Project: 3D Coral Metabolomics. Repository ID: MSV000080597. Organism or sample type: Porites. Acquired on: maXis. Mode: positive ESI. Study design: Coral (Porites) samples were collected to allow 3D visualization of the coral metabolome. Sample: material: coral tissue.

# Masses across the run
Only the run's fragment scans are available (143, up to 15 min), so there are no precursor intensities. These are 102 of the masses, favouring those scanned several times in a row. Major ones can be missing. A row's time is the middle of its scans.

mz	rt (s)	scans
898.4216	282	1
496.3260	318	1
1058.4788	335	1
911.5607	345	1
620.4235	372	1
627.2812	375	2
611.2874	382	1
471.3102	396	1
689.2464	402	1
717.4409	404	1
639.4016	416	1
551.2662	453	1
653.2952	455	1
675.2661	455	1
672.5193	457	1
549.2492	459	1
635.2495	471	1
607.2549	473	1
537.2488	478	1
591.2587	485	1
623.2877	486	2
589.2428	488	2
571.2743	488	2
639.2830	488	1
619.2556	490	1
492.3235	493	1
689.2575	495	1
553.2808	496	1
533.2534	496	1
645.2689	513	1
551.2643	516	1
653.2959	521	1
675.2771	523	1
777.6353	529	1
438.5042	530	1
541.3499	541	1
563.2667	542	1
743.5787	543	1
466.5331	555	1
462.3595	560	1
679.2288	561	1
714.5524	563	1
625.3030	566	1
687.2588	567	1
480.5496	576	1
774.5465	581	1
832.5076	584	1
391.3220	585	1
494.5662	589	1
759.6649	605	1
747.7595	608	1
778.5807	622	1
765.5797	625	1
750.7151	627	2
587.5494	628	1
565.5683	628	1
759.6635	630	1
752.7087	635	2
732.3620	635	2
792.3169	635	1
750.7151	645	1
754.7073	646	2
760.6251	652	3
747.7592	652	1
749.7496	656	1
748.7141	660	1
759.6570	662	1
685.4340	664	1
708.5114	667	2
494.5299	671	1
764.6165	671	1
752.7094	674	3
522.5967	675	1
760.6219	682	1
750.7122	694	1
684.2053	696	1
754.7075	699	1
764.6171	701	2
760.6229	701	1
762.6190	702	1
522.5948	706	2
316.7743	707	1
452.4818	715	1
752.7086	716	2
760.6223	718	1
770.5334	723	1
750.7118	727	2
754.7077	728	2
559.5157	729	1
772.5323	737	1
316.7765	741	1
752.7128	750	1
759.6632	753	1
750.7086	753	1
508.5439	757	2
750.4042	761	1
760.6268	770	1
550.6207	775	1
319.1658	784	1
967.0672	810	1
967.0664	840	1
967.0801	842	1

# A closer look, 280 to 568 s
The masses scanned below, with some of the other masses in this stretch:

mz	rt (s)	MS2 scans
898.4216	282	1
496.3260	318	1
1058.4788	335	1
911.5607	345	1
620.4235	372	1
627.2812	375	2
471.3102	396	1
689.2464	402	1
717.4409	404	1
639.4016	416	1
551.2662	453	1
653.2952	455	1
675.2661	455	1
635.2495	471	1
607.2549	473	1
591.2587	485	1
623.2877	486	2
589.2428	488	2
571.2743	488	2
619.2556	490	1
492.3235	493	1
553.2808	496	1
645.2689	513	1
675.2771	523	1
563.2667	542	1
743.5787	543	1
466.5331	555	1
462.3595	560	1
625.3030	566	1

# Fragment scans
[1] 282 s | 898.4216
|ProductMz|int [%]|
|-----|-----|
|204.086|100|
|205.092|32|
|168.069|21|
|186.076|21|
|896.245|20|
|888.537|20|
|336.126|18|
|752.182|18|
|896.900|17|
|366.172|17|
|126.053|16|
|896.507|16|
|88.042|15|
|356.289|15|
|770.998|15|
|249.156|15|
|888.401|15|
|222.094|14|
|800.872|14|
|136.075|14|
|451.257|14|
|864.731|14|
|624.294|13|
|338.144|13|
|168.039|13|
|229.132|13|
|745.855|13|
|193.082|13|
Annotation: Small ions: 168.039 C6H6N3O3+.

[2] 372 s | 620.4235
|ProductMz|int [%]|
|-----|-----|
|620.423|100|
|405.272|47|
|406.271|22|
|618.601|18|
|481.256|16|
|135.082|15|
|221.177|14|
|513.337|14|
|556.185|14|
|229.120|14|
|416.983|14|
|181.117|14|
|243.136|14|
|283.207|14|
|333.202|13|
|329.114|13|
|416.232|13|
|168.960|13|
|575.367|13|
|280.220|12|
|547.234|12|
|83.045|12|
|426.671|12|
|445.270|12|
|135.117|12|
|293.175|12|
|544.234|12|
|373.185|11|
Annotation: Precursor loses C2H7N to 575.367. Small ions: 135.117 C10H15+.

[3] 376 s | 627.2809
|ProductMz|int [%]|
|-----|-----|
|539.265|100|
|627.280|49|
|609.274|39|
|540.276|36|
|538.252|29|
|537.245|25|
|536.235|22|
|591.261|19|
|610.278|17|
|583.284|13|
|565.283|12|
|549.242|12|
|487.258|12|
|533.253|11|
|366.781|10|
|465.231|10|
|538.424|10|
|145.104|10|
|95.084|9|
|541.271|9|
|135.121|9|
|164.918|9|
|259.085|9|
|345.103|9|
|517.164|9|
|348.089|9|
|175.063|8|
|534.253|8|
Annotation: Ion formula probably C35H39N4O7+. Confidence 0.70.
Chance of each structure for C35H38N4O7 [M+H]+: CCC1c2cc3[nH]c4c(c3C)C(=O)C(O)(C(=O)OC)c4c3nc(cc4[nH]c(cc(n2)C1C)c(C(C)=O)c4C)C(C)C3CCC(=O)O: 0.16; CCC1c2cc3[nH]c4c(c3C)C(=O)C(C(=O)OC)c4c3nc(cc4[nH]c(cc(n2)C1C)c(C(C)=O)c4C)C(C)C3C(O)CC(=O)O (in silico): 0.05; CCC1c2cc3[nH]c4c(c3C)C(=O)C(C(=O)OC)c4c3[nH]c(cc4nc(cc(n2)C1C)C(C(C)=O)=C4C)C(C)C3C(O)CC(=O)O (in silico): 0.04; other: 0.75
Peak formulas, by exact mass: 627.280 = C35H39N4O7+ precursor; 609.274 = C35H37N4O6+ loss of H2O; 591.261 = C35H35N4O5+ loss of 2 H2O; 565.283 = C34H37N4O4+ loss of CH2O3; 549.242 = C34H33N2O5+ loss of CH6N2O2; 540.276 = C34H38NO5+ loss of CHN3O2; 539.265 = C32H35N4O4+ loss of C3H4O3; 538.252 = C29H36N3O7+ loss of C6H3N; 536.235 = C29H34N3O7+ loss of C6H5N; 345.103 = C24H13N2O+; 259.085 = C17H11N2O+

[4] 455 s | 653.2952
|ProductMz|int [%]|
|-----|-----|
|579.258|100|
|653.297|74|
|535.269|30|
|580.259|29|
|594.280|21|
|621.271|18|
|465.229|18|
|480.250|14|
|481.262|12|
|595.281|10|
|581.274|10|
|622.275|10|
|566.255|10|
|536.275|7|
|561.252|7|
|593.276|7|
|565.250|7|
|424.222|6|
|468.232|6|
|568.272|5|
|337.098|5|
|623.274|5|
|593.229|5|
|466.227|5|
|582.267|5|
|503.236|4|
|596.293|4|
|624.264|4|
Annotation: C37H41N4O7+; most likely C37H40N4O7 as [M+H]+. No structure assigned. Confidence 0.75.
Chance of each structure for C37H40N4O7 [M+H]+: C=Cc1c2[nH]c(c1C)C=C1N=C(C(=C(O)C(=O)OC)C3=NC(=CC4=NC(=C2)C(C)=C4CC)C(C)=C3C(=O)OC)C(CCC(=O)OC)C1C: 0.12; other: 0.88
Peak formulas, by exact mass: 653.297 = C37H41N4O7+ precursor; 621.271 = C36H37N4O6+ loss of CH4O; 593.276 = C35H37N4O5+ loss of C2H4O2; 593.229 = C35H33N2O7+ loss of C2H8N2; 581.274 = C34H37N4O5+ loss of C3H4O2; 579.258 = C34H35N4O5+ loss of C3H6O2; 568.272 = C35H38NO6+ loss of C2H3N3O; 566.255 = C35H36NO6+ loss of C2H5N3O; 561.252 = C34H33N4O4+ loss of C3H8O3; 468.232 = C34H30NO+; 424.222 = C24H30N3O4+; 337.098 = C22H13N2O2+

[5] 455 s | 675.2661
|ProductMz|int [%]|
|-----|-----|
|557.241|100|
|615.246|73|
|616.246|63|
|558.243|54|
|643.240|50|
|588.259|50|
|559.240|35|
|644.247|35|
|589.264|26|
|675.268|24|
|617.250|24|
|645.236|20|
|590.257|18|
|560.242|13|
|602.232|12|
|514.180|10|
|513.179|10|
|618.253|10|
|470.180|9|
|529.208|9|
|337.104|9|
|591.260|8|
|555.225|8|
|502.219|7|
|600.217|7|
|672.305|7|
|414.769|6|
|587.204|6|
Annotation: Precursor loses CH4O to 643.240, C2H4O2 to 615.246, C3H2O3 to 589.264.

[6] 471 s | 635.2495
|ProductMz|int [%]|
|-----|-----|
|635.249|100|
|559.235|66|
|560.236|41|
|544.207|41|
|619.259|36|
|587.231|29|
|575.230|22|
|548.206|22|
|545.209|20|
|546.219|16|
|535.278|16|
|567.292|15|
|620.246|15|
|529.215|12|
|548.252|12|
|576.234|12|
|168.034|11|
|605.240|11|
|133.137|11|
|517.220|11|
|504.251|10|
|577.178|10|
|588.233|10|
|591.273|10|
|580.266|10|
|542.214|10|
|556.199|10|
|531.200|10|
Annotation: Precursor loses CH2O to 605.240, C2H4O2 to 575.230.

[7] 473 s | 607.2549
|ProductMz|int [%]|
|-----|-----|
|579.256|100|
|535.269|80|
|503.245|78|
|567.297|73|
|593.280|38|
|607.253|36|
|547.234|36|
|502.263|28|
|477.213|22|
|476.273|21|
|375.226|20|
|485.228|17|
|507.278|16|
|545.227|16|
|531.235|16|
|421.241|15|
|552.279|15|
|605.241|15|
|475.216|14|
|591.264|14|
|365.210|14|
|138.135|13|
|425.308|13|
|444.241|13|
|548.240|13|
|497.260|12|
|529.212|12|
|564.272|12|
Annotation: Precursor loses C2H4O2 to 547.234, C5H8O4 to 475.216.

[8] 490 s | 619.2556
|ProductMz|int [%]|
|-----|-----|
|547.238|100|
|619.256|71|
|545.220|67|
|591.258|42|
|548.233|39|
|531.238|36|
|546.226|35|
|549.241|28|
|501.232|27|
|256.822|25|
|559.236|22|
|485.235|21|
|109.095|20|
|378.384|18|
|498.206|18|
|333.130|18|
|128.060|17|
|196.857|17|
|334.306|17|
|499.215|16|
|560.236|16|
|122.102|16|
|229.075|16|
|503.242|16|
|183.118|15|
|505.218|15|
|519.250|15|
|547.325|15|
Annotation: Precursor loses CO to 591.258, C2H4O2 to 559.236.

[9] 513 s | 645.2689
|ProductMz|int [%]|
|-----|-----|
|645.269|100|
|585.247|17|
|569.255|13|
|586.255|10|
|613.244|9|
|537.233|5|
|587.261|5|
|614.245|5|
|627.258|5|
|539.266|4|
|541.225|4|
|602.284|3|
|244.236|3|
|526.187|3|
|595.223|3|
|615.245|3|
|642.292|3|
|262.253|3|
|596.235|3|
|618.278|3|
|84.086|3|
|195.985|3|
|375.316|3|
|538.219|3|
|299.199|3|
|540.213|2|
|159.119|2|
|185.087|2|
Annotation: Ion formula probably C36H38N4NaO6+. This ion alone may not settle the call. Confidence 0.63.
Peak formulas, by exact mass: 645.269 = C36H38N4NaO6+ precursor; 627.258 = C36H36N4NaO5+ loss of H2O; 613.244 = C35H34N4NaO5+ loss of CH4O; 585.247 = C34H34N4NaO4+ loss of C2H4O2; 537.233 = C31H34N2NaO5+; 195.985 = C5H3NNaO6+

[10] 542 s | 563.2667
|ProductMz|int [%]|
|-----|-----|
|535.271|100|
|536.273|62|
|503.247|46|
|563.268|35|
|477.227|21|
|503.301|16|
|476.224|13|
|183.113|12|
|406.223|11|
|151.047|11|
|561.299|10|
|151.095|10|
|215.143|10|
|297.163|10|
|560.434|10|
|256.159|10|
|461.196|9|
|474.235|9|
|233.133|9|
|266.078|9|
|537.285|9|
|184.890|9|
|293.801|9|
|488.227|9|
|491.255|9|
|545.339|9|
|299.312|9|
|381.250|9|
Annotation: Precursor loses CO to 535.271, C2H4O2 to 503.247.

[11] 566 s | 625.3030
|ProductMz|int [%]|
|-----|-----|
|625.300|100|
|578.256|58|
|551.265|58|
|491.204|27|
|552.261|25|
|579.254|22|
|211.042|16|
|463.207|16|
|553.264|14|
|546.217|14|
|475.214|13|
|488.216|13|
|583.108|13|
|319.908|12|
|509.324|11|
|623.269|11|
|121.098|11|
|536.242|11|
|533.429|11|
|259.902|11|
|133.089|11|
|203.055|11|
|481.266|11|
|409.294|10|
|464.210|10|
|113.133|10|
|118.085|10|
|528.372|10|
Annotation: Small ions: 118.085 C5H12NO2+, 113.133 C8H17+.

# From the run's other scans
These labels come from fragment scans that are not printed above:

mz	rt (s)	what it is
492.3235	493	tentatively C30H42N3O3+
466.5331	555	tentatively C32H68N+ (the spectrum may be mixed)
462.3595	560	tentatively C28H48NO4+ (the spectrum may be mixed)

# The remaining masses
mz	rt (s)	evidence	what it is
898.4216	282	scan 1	not assigned
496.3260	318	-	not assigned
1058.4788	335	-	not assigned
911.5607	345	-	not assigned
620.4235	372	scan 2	not assigned
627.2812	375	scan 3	tentatively C35H39N4O7+
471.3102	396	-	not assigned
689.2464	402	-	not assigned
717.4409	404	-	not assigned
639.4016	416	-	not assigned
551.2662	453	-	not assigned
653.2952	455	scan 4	probably C37H40N4O7 [M+H]+
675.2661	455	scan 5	not assigned
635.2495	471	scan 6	not assigned
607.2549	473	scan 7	not assigned
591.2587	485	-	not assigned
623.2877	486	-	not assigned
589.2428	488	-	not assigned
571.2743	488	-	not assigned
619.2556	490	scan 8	not assigned
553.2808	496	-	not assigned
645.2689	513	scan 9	tentatively C36H38N4NaO6+
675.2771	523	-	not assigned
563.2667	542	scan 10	not assigned
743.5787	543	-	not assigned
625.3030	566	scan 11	not assigned